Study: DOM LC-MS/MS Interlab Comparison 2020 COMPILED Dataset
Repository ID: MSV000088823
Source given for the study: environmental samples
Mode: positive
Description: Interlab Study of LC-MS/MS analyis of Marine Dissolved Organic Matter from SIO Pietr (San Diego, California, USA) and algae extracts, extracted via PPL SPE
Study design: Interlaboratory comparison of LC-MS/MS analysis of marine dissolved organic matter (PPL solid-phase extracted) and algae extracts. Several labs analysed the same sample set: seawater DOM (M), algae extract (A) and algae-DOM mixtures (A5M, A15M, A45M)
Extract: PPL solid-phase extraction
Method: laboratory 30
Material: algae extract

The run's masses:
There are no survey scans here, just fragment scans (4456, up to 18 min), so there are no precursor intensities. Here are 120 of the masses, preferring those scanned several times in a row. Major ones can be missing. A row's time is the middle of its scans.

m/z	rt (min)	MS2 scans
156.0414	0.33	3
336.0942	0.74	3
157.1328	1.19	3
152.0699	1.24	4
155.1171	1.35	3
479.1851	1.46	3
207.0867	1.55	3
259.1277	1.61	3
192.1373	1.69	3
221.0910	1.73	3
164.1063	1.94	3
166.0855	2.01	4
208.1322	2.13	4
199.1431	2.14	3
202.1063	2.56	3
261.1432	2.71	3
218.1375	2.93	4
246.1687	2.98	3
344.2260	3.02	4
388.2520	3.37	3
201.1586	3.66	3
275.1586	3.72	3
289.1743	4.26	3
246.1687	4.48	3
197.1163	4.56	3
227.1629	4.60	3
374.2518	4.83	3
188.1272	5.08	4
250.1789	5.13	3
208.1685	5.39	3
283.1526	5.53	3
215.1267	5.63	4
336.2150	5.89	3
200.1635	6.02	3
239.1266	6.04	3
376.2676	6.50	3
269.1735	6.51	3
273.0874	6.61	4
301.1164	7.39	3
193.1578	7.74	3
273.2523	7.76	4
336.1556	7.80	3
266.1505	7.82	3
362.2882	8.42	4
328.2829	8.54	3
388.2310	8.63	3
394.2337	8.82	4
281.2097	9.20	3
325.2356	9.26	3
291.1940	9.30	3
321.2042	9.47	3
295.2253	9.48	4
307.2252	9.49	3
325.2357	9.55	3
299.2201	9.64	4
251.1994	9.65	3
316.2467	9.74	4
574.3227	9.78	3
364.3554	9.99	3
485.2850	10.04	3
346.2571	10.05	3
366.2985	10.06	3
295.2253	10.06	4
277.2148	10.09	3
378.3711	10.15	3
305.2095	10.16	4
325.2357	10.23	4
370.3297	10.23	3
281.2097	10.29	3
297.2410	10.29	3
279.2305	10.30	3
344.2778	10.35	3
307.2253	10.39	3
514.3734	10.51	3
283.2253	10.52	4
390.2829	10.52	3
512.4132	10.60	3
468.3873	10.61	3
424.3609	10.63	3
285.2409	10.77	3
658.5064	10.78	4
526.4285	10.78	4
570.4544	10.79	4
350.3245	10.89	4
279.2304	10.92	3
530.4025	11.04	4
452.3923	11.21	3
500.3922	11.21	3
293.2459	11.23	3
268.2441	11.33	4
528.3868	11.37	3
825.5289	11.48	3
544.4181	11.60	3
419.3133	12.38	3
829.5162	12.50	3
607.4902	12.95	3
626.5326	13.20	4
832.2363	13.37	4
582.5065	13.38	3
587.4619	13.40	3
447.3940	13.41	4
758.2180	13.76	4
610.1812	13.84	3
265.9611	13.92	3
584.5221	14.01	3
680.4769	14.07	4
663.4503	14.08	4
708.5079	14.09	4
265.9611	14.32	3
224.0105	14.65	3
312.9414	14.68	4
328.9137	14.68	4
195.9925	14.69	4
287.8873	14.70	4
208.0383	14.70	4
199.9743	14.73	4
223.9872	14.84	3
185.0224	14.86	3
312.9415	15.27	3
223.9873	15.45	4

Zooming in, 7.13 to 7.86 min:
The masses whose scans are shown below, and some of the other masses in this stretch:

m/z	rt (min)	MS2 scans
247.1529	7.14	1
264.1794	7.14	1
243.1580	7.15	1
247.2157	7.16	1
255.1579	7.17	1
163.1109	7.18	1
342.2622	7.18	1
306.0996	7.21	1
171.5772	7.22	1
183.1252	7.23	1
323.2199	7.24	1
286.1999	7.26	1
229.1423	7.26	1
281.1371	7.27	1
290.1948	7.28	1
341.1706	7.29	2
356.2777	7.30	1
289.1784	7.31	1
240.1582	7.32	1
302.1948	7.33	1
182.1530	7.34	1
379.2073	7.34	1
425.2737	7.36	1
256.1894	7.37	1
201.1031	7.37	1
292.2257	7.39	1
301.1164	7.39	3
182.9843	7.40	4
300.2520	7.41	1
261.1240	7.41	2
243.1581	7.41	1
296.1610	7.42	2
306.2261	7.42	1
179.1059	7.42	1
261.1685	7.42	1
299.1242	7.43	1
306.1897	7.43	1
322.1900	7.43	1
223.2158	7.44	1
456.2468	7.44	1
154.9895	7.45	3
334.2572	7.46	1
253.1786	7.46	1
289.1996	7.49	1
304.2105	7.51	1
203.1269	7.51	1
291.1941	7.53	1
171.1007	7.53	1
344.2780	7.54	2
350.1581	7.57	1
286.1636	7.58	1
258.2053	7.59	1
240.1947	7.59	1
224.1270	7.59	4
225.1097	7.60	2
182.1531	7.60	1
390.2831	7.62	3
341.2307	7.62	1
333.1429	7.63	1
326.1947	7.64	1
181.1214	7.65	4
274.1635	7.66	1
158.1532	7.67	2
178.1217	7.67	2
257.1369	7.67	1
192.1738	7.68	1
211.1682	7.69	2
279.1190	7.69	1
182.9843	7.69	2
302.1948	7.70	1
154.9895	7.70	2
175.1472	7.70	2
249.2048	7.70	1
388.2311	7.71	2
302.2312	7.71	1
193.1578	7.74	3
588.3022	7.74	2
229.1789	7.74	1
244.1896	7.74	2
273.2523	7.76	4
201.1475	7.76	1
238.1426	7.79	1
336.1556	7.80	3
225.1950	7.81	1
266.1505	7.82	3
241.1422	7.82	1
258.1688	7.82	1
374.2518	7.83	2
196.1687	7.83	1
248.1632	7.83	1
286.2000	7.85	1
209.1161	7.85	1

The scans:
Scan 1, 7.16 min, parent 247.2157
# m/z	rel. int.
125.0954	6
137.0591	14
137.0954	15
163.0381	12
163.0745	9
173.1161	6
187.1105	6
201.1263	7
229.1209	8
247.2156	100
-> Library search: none. Formula: undetermined.

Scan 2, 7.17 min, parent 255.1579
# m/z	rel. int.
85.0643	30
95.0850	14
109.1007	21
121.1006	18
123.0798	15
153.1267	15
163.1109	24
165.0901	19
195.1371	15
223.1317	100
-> Ion C14H23O4+, likely [M+H]+ of C14H22O4; structure open. (p = 0.92).
Fragment ions:
- 223.1317 C13H19O3+ (loss of CH4O)
- 195.1371 C12H19O2+ (loss of C2H4O2)
- 165.0901 C10H13O2+ (loss of C4H10O2)
- 163.1109 C11H15O+ (loss of C3H8O3)
- 153.1267 C10H17O+
- 123.0798 C8H11O+
- 121.1006 C9H13+
- 109.1007 C8H13+
- 95.0850 C7H11+
- 85.0643 C5H9O+

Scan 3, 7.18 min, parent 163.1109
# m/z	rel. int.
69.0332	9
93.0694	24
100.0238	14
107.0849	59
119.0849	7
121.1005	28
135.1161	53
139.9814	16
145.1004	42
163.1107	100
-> Ion formula C11H15O+; adduct and structure open. (p = 1.00).
Candidates for C11H16O2 [M+H-H2O]+, with the chance of each:
- Dihydroactinidiolide, CC1(C)CCCC2(C)OC(=O)C=C12, p=23%
- not listed, p=77%
Fragment ions:
- 163.1107 C11H15O+ precursor
- 145.1004 C11H13+ (loss of H2O)
- 135.1161 C10H15+ (loss of CO)
- 121.1005 C9H13+ (loss of C2H2O)
- 119.0849 C9H11+ (loss of C2H4O)
- 107.0849 C8H11+ (loss of C3H4O)
- 93.0694 C7H9+ (loss of C4H6O)
- 69.0332 C4H5O+ (loss of C7H10)

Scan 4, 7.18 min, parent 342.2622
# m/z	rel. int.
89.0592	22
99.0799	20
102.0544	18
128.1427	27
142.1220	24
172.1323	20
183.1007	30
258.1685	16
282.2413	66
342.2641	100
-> Ion formula probably C19H36NO4+. (p = 0.79).
Fragment ions:
- 342.2641 C19H36NO4+ precursor
- 282.2413 C17H32NO2+ (loss of C2H4O2)
- 258.1685 C13H24NO4+ (loss of C6H12)
- 183.1007 C10H15O3+
- 172.1323 C9H18NO2+
- 142.1220 C8H16NO+
- 128.1427 C8H18N+
- 102.0544 C4H8NO2+
- 99.0799 C6H11O+

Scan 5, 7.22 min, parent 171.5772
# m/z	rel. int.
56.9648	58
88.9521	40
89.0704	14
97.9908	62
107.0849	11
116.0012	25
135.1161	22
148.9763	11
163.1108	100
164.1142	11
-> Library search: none. Formula: undetermined.

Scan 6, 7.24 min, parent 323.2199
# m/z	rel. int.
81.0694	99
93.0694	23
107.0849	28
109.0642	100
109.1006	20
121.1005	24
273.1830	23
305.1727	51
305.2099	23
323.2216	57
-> Ion formula C19H31O4+; adduct and structure open. (p = 1.00).
Fragment ions:
- 323.2216 C19H31O4+ precursor
- 305.2099 C19H29O3+ (loss of H2O)
- 273.1830 C18H25O2+
- 121.1005 C9H13+
- 109.1006 C8H13+
- 109.0642 C7H9O+
- 107.0849 C8H11+
- 93.0694 C7H9+
- 81.0694 C6H9+

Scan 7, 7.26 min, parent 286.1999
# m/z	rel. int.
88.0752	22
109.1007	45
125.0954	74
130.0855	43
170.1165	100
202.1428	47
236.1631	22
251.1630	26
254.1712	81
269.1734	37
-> Ion formula C15H28NO4+; adduct and structure open. (p = 1.00).
Fragment ions:
- 269.1734 C15H25O4+ (loss of NH3)
- 251.1630 C15H23O3+ (loss of H2O + NH3)
- 236.1631 C14H22NO2+
- 202.1428 C10H20NO3+ (loss of C5H8O)
- 170.1165 C9H16NO2+
- 125.0954 C8H13O+
- 109.1007 C8H13+

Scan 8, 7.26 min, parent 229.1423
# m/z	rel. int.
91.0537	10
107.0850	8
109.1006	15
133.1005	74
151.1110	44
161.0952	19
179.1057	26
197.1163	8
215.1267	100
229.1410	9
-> Ion C12H21O4+, likely [M+H]+ of C12H20O4; structure open. (p = 0.99).
Fragment ions:
- 229.1410 C12H21O4+ precursor
- 215.1267 C11H19O4+ (loss of CH2)
- 197.1163 C11H17O3+ (loss of CH4O)
- 179.1057 C11H15O2+
- 161.0952 C11H13O+
- 151.1110 C10H15O+ (loss of C2H6O3)
- 133.1005 C10H13+
- 109.1006 C8H13+
- 107.0850 C8H11+
- 91.0537 C7H7+

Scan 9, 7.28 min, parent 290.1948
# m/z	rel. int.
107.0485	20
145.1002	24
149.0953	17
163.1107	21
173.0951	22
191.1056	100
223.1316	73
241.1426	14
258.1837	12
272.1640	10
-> Ion C14H28NO5+, likely [M+NH4]+ of C14H24O5; structure open. (p = 0.98).
Candidates for C14H24O5 [M+NH4]+, with the chance of each:
- dimethyl 4-oxododecanedioate, COC(=O)CCCCCCCC(=O)CCC(=O)OC, p=6%
- dimethyl 6-oxododecanedioate, COC(=O)CCCCCC(=O)CCCCC(=O)OC, p=5%
- not listed, p=89%
Fragment ions:
- 241.1426 C13H21O4+
- 223.1316 C13H19O3+
- 191.1056 C12H15O2+
- 173.0951 C12H13O+
- 163.1107 C11H15O+
- 149.0953 C10H13O+
- 145.1002 C11H13+
- 107.0485 C7H7O+

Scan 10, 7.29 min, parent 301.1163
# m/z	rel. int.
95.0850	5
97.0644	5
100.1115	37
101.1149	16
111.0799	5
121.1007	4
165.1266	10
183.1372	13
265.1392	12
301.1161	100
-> Ion C13H23ClNaO4+, likely [M+Na]+ of C13H23ClO4; structure open. A better scan would help confirm this. (p = 0.83).
Fragment ions:
- 301.1161 C13H23ClNaO4+ precursor
- 265.1392 C13H22NaO4+ (loss of HCl)
- 183.1372 C11H19O2+
- 165.1266 C11H17O+
- 121.1007 C9H13+
- 111.0799 C7H11O+
- 97.0644 C6H9O+
- 95.0850 C7H11+

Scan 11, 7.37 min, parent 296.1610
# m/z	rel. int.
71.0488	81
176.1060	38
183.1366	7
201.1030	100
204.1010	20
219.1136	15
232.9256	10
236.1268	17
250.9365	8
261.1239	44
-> Appears at about the same time as scan 10, and together they fit one molecule, C13H23ClO4, as [M+Na]+ there and [M+NH4]+ here. That would make the ion C13H27ClNO4+.
Fragment ions:
- 261.1239 C13H22ClO3+ (loss of H2O + NH3)
- 219.1136 C11H20ClO2+ (loss of C2H7NO2)
- 201.1030 C11H18ClO+
- 183.1366 C11H19O2+
- 71.0488 C4H7O+

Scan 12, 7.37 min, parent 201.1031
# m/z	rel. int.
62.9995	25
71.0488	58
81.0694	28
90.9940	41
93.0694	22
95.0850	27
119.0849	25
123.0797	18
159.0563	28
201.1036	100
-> Ion formula probably C11H18ClO+. (p = 0.77).
Fragment ions:
- 201.1036 C11H18ClO+ precursor
- 159.0563 C8H12ClO+ (loss of C3H6)
- 123.0797 C8H11O+ (loss of C3H7Cl)
- 119.0849 C9H11+
- 95.0850 C7H11+
- 93.0694 C7H9+
- 90.9940 C3H4ClO+
- 81.0694 C6H9+
- 71.0488 C4H7O+
- 62.9995 C2H4Cl+

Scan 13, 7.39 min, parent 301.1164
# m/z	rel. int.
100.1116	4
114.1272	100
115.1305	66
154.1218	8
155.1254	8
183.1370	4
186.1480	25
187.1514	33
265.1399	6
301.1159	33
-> Ion formula C13H23ClNaO4+; adduct and structure open. A better scan would help confirm this. Some main peaks are unassigned, so the spectrum may be mixed.

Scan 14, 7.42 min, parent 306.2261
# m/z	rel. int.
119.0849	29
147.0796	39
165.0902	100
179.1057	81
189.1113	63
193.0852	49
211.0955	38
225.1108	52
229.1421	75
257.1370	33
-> Ion formula probably C15H32NO5+. This ion alone may not settle the call. (p = 0.73).
Fragment ions:
- 229.1421 C12H21O4+
- 189.1113 C9H17O4+
- 165.0902 C10H13O2+
- 147.0796 C10H11O+
- 119.0849 C9H11+

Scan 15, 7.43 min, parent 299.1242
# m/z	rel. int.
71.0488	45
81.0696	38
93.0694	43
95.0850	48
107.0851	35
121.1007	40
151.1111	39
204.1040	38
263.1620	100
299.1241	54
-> Ion formula probably C16H20NaO4+. This ion alone may not settle the call. (p = 0.61).
Fragment ions:
- 299.1241 C16H20NaO4+ precursor
- 151.1111 C10H15O+
- 121.1007 C9H13+
- 107.0851 C8H11+
- 95.0850 C7H11+
- 93.0694 C7H9+
- 81.0696 C6H9+
- 71.0488 C4H7O+

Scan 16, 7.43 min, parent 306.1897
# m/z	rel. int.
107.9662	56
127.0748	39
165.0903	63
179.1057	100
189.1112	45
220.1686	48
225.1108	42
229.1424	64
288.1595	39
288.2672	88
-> Ion C14H28NO6+, likely [M+NH4]+ of C14H24O6; structure open. A better scan would help confirm this. (p = 0.92).
Candidates for C14H24O6 [M+NH4]+, with the chance of each:
- trimethyl octane-1,1,8-tricarboxylate, COC(=O)CCCCCCCC(C(=O)OC)C(=O)OC, p=5%
- COC(=O)CCCCCCC(=O)CC(OC)C(=O)OC (in silico), p=4%
- trimethyl octane-1,2,8-tricarboxylate, COC(=O)CCCCCCC(CC(=O)OC)C(=O)OC, p=3%
- not listed, p=88%
Fragment ions:
- 229.1424 C12H21O4+ (loss of C2H7NO2)
- 225.1108 C12H17O4+
- 189.1112 C9H17O4+
- 179.1057 C11H15O2+
- 165.0903 C10H13O2+
- 127.0748 C7H11O2+

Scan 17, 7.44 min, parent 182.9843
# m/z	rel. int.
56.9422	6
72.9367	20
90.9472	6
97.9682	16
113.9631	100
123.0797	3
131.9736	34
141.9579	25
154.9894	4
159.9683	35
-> Likely inorganic or metal-containing ion. (p = 0.80)

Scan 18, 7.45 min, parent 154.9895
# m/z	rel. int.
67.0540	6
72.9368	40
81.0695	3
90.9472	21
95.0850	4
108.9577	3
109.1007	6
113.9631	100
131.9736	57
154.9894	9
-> Likely inorganic or metal-containing ion. (p = 0.80)

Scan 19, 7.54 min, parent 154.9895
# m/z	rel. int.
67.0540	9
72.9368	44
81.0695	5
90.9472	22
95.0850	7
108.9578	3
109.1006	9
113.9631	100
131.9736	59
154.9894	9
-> Likely inorganic or metal-containing ion. (p = 0.80)

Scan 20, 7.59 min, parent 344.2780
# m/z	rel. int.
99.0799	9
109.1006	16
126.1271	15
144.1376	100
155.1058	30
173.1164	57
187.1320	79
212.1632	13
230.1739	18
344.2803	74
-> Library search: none. Candidate ion formulas, none certain: C19H38NO4+ 0.90. Assuming C19H38NO4+: assigned ions: 230.1739 C12H24NO3+, 212.1632 C12H22NO2+, 187.1320 C10H19O3+, 173.1164 C9H17O3+, 155.1058 C9H15O2+, 144.1376 C8H18NO+, 126.1271 C8H16N+, 109.1006 C8H13+, 99.0799 C6H11O+.

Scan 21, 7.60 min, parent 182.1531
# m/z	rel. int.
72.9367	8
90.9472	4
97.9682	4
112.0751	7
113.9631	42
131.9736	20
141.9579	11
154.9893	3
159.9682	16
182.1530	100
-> Ion formula probably C11H20NO+. This ion alone may not settle the call.

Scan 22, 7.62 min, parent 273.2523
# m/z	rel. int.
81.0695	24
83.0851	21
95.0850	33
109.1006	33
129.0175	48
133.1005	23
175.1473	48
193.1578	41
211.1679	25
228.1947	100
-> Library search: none. Formula: undetermined. Precursor loses C2H7N to 228.1947. Small ions: 83.0851 C6H11+.

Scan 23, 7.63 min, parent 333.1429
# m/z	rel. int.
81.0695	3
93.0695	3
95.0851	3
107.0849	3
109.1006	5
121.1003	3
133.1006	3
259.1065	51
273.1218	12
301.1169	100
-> Ion C17H21N2O5+, likely [M+H]+ of C17H20N2O5; structure open. (p = 0.81).
Fragment ions:
- 301.1169 C16H17N2O4+ (loss of CH4O)
- 273.1218 C15H17N2O3+ (loss of C2H4O2)
- 259.1065 C14H15N2O3+ (loss of C3H6O2)
- 109.1006 C8H13+

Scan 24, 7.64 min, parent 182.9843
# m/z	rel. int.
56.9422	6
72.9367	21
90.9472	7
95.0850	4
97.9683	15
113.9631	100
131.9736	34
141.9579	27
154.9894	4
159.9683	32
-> Likely inorganic or metal-containing ion. (p = 0.80)

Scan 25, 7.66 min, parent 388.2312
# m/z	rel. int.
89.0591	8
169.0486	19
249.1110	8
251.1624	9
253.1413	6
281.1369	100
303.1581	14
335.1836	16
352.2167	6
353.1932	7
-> Ion C19H34NO7+, likely [M+NH4]+ of C19H30O7; structure open. Some main peaks are unassigned, so the spectrum may be mixed.

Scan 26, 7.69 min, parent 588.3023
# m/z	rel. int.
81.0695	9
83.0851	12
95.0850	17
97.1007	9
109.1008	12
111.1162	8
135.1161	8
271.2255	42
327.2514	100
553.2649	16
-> Ion formula probably C25H50NO12S+. This ion alone may not settle the call. (p = 0.81).
Fragment ions:
- 553.2649 C25H45O11S+ (loss of H2O + NH3)
- 327.2514 C19H35O4+
- 271.2255 C16H31O3+
- 135.1161 C10H15+
- 111.1162 C8H15+
- 109.1008 C8H13+
- 97.1007 C7H13+
- 95.0850 C7H11+
- 83.0851 C6H11+
- 81.0695 C6H9+

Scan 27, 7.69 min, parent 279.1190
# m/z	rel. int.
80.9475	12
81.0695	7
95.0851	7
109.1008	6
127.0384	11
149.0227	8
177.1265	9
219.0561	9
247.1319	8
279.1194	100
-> Ion formula C13H20NaO5+; adduct and structure open. This ion alone may not settle the call. (p = 0.98).
Fragment ions:
- 279.1194 C13H20NaO5+ precursor
- 177.1265 C12H17O+
- 149.0227 C8H5O3+
- 127.0384 C6H7O3+
- 109.1008 C8H13+
- 95.0851 C7H11+
- 81.0695 C6H9+

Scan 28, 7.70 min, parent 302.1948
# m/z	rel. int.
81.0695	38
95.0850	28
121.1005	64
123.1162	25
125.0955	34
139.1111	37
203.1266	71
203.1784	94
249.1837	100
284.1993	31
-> Ion C15H28NO5+, likely [M+NH4]+ of C15H24O5; structure open. A better scan would help confirm this. (p = 0.89).
Fragment ions:
- 203.1266 C10H19O4+ (loss of C5H9NO)
- 139.1111 C9H15O+
- 125.0955 C8H13O+
- 123.1162 C9H15+
- 121.1005 C9H13+
- 95.0850 C7H11+
- 81.0695 C6H9+

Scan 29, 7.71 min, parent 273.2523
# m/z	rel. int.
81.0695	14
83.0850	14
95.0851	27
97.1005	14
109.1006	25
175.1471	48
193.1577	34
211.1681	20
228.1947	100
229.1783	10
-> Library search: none. Candidate ion formulas, none certain: C15H33N2O2+ 0.20. Precursor loses C2H7N to 228.1947. Small ions: 97.1005 C7H13+, 83.0850 C6H11+.

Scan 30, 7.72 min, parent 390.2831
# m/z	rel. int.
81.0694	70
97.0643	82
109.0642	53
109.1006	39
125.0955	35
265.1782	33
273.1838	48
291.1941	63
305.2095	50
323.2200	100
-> Ion C20H40NO6+, likely [M+NH4]+ of C20H36O6; structure open. (p = 0.89).
Fragment ions:
- 323.2200 C19H31O4+
- 305.2095 C19H29O3+
- 291.1941 C18H27O3+
- 273.1838 C18H25O2+
- 125.0955 C8H13O+
- 109.1006 C8H13+
- 109.0642 C7H9O+
- 97.0643 C6H9O+
- 81.0694 C6H9+

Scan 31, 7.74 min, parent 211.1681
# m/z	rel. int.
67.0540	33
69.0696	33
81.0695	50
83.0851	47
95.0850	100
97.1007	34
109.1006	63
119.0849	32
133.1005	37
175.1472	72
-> Ion formula C13H23O2+; adduct and structure open. (p = 1.00).
Fragment ions:
- 175.1472 C13H19+ (loss of 2 H2O)
- 133.1005 C10H13+
- 109.1006 C8H13+
- 97.1007 C7H13+
- 95.0850 C7H11+
- 83.0851 C6H11+
- 81.0695 C6H9+
- 69.0696 C5H9+
- 67.0540 C5H7+

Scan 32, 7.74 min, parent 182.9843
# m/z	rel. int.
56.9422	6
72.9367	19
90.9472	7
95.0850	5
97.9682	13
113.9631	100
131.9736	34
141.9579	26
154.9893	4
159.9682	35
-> Likely inorganic or metal-containing ion. (p = 0.80)

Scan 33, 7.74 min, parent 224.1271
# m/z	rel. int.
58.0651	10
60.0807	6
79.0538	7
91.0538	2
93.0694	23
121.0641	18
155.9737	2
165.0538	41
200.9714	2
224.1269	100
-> Ion formula C12H18NO3+; adduct and structure open. (p = 1.00).
Fragment ions:
- 224.1269 C12H18NO3+ precursor
- 165.0538 C9H9O3+ (loss of C3H9N)
- 121.0641 C8H9O+
- 93.0694 C7H9+
- 91.0538 C7H7+
- 79.0538 C6H7+
- 60.0807 C3H10N+
- 58.0651 C3H8N+

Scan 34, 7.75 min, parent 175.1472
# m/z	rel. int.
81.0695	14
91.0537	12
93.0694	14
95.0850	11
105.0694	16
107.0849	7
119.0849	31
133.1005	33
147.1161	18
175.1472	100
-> Ion formula C13H19+; adduct and structure open. Possibly formed in the source. (p = 1.00).
Fragment ions:
- 175.1472 C13H19+ precursor
- 147.1161 C11H15+ (loss of C2H4)
- 133.1005 C10H13+ (loss of C3H6)
- 119.0849 C9H11+ (loss of C4H8)
- 107.0849 C8H11+ (loss of C5H8)
- 105.0694 C8H9+ (loss of C5H10)
- 95.0850 C7H11+ (loss of C6H8)
- 93.0694 C7H9+ (loss of C6H10)
- 91.0537 C7H7+ (loss of C6H12)
- 81.0695 C6H9+ (loss of C7H10)

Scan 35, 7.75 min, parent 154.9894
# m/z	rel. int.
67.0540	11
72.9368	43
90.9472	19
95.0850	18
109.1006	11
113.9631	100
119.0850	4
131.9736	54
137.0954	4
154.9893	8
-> Likely inorganic or metal-containing ion. (p = 0.80)

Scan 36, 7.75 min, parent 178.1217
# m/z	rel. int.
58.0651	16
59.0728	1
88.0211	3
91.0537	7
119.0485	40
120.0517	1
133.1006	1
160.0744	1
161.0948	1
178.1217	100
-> Ion formula C11H16NO+; adduct and structure open. (p = 1.00). Likely class: Benzene and substituted derivatives.
Candidates for C11H16NO [M]+, with the chance of each:
- (3-formylphenyl)methyl-trimethylazanium, C[N+](C)(C)Cc1cccc(C=O)c1, p=18%
- (2-formylphenyl)methyl-trimethylazanium, C[N+](C)(C)Cc1ccccc1C=O, p=18%
- trimethyl(phenacyl)azanium, C[N+](C)(C)CC(=O)c1ccccc1, p=16%
- (4-formylphenyl)methyl-trimethylazanium, C[N+](C)(C)Cc1ccc(C=O)cc1, p=4%
- not listed, p=44%
Fragment ions:
- 178.1217 C11H16NO+ precursor
- 119.0485 C8H7O+ (loss of C3H9N)
- 91.0537 C7H7+ (loss of C4H9NO)
- 58.0651 C3H8N+

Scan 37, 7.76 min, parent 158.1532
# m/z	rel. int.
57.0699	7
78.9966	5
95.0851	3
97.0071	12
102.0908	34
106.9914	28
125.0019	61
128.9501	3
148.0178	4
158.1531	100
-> Ion C9H20NO+, likely [M+H]+ of C9H19NO; structure open.

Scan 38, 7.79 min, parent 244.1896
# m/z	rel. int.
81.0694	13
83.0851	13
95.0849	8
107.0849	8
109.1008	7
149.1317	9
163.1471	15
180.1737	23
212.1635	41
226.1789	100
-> Ion C13H26NO3+, likely [M+H]+ of C13H25NO3; structure open. (p = 0.94). Likely class: Fatty Acyls.
Candidates for C13H25NO3 [M+H]+, with the chance of each:
- 13-amino-13-oxotridecanoic acid, NC(=O)CCCCCCCCCCCC(=O)O (in silico), p=21%
- not listed, p=79%
Fragment ions:
- 226.1789 C13H24NO2+ (loss of H2O)
- 212.1635 C12H22NO2+ (loss of CH4O)
- 180.1737 C12H22N+ (loss of CH2O2 + H2O)
- 163.1471 C12H19+
- 149.1317 C11H17+
- 109.1008 C8H13+
- 107.0849 C8H11+
- 95.0849 C7H11+
- 83.0851 C6H11+
- 81.0694 C6H9+

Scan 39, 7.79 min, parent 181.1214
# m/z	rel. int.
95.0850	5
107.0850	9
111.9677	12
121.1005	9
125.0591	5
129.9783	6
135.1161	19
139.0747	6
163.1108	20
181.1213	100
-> Ion formula C11H17O2+; adduct and structure open. (p = 1.00).
Candidates for C11H16O2 [M+H]+, with the chance of each:
- Dihydroactinidiolide, CC1(C)CCCC2(C)OC(=O)C=C12, p=17%
- not listed, p=83%
Fragment ions:
- 181.1213 C11H17O2+ precursor
- 163.1108 C11H15O+ (loss of H2O)
- 139.0747 C8H11O2+ (loss of C3H6)
- 135.1161 C10H15+ (loss of CH2O2)
- 125.0591 C7H9O2+ (loss of C4H8)
- 121.1005 C9H13+ (loss of C2H4O2)
- 107.0850 C8H11+ (loss of C3H6O2)
- 95.0850 C7H11+ (loss of C4H6O2)

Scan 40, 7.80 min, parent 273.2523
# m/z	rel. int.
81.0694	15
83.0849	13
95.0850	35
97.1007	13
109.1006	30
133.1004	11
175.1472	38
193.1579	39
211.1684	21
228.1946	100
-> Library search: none. Candidate ion formulas, none certain: C15H33N2O2+ 0.22. Precursor loses C2H7N to 228.1946. Small ions: 97.1007 C7H13+, 83.0849 C6H11+.

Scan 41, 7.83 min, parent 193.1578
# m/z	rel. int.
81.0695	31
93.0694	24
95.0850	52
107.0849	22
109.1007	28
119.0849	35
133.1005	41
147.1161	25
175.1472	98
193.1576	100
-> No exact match. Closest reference: 12-Hydroxy lauric acid, O=C(O)CCCCCCCCCCCO ([M+H-2H2O]+ 181.1587), shifted by +12.0000 (+C). Ion formula C13H21O+.
Fragment ions:
- 193.1576 C13H21O+ precursor
- 175.1472 C13H19+ (loss of H2O)
- 147.1161 C11H15+ (loss of C2H6O)
- 133.1005 C10H13+ (loss of C3H8O)
- 119.0849 C9H11+ (loss of C4H10O)
- 109.1007 C8H13+ (loss of C5H8O)
- 107.0849 C8H11+ (loss of C5H10O)
- 95.0850 C7H11+ (loss of C6H10O)
- 93.0694 C7H9+
- 81.0695 C6H9+

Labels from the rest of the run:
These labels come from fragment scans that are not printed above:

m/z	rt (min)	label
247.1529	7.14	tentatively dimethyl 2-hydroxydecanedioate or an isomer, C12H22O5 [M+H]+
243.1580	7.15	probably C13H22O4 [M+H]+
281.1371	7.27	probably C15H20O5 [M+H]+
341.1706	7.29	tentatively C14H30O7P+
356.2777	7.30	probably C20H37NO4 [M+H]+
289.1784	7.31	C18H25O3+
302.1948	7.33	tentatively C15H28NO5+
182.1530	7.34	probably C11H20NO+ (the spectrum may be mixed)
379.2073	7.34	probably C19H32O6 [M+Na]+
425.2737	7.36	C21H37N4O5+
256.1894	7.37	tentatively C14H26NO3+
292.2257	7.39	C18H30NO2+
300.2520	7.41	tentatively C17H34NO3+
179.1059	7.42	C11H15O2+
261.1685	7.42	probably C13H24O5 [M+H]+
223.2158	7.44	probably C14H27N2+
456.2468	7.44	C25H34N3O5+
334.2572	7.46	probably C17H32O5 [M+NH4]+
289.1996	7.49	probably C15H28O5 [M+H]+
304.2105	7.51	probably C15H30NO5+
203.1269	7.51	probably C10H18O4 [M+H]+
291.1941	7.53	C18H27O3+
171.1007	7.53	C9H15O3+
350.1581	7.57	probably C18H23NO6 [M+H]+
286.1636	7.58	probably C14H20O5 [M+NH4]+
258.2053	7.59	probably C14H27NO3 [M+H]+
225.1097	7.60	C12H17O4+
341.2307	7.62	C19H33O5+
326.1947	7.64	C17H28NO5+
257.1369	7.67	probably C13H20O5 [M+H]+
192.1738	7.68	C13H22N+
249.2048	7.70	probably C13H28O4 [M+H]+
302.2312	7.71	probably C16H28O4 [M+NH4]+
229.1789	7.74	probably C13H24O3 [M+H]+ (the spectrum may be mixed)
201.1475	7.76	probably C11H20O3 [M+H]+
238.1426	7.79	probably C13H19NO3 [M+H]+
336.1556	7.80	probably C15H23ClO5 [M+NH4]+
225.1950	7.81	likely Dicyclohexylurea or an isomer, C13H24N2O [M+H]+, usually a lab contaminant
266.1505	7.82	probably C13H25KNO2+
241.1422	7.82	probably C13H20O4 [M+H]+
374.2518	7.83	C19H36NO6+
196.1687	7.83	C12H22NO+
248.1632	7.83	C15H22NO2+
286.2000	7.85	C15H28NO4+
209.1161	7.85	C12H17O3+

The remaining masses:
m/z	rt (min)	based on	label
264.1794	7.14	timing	probably [M+NH4]+ of the molecule that gives 247.1529 (tentatively dimethyl 2-hydroxydecanedioate or an isomer)
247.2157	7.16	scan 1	no label
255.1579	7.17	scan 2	probably C14H22O4 [M+H]+
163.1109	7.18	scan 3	C11H15O+
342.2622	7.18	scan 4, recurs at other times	tentatively C19H36NO4+ (perhaps background, or a peak's tail)
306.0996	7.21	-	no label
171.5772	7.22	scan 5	no label
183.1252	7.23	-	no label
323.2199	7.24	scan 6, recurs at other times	C19H31O4+ (perhaps background, or a peak's tail)
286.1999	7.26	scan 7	C15H28NO4+
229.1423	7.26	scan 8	probably C12H20O4 [M+H]+
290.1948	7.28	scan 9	probably C14H24O5 [M+NH4]+
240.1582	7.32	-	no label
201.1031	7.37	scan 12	tentatively C11H18ClO+
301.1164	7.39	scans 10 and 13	probably C13H23ClO4 [M+Na]+
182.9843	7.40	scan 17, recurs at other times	probably an inorganic or metal-containing ion (perhaps background, or a peak's tail)
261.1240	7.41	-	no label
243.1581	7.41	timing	probably [M+H-H2O]+ of the molecule that gives 261.1685 (C13H24O5)
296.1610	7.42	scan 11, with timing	probably [M+NH4]+ of the molecule that gives 301.1164 (C13H23ClO4)
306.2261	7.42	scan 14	tentatively C15H32NO5+
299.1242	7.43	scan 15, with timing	tentatively C16H20NaO4+, though it may just be [M+K]+ of the molecule that gives 261.1685 (C13H24O5)
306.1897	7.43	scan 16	probably C14H24O6 [M+NH4]+
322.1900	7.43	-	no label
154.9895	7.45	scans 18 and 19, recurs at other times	probably an inorganic or metal-containing ion (perhaps background, or a peak's tail)
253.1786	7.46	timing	probably [M+H-2H2O]+ of the molecule that gives 289.1996 (C15H28O5)
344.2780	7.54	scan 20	no label
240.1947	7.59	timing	probably [M+H-H2O]+ of the molecule that gives 258.2053 (C14H27NO3)
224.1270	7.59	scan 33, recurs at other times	C12H18NO3+ (perhaps background, or a peak's tail)
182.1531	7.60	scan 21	tentatively C11H20NO+
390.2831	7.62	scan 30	probably C20H36O6 [M+NH4]+
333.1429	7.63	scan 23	probably C17H20N2O5 [M+H]+
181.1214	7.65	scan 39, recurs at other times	C11H17O2+ (perhaps background, or a peak's tail)
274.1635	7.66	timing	probably [M+NH4]+ of the molecule that gives 257.1369 (C13H20O5)
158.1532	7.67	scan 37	probably C9H19NO [M+H]+
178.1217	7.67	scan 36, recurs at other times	C11H16NO+ (perhaps background, or a peak's tail)
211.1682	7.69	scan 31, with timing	probably [M+H-H2O]+ of the molecule that gives 229.1789 (C13H24O3)
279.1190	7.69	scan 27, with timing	probably [M+Na]+ of the molecule that gives 257.1369 (C13H20O5)
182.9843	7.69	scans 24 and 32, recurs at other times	probably an inorganic or metal-containing ion (perhaps background, or a peak's tail)
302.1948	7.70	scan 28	probably C15H24O5 [M+NH4]+
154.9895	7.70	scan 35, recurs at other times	probably an inorganic or metal-containing ion (perhaps background, or a peak's tail)
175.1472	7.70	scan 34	C13H19+
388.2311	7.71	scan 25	probably C19H30O7 [M+NH4]+ (the spectrum may be mixed)
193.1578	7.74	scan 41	C13H21O+
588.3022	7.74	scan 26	tentatively C25H50NO12S+
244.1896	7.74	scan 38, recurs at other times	probably C13H25NO3 [M+H]+ (perhaps background, or a peak's tail)
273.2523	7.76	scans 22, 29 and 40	no label
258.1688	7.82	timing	probably [M+NH4]+ of the molecule that gives 241.1422 (C13H20O4)

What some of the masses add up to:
- At 7.14 min, 2 masses probably come from one molecule, tentatively dimethyl 2-hydroxydecanedioate or an isomer (C12H22O5): 247.1529 [M+H]+ and 264.1794 [M+NH4]+.
- At 7.39 min, 2 masses probably come from one molecule, C13H23ClO4: 301.1164 [M+Na]+ and 296.1610 [M+NH4]+.
- At 7.42 min, 2 masses probably come from one molecule, C13H24O5: 261.1685 [M+H]+ and 243.1581 [M+H-H2O]+.
- At 7.49 min, 2 masses probably come from one molecule, C15H28O5: 289.1996 [M+H]+ and 253.1786 [M+H-2H2O]+.
- At 7.59 min, 2 masses probably come from one molecule, C14H27NO3: 258.2053 [M+H]+ and 240.1947 [M+H-H2O]+.
- At 7.67 min, 3 masses probably come from one molecule, C13H20O5: 257.1369 [M+H]+, 279.1190 [M+Na]+ and 274.1635 [M+NH4]+.
- At 7.74 min, 2 masses probably come from one molecule, C13H24O3: 229.1789 [M+H]+ and 211.1682 [M+H-H2O]+.
- At 7.82 min, 2 masses probably come from one molecule, C13H20O4: 241.1422 [M+H]+ and 258.1688 [M+NH4]+.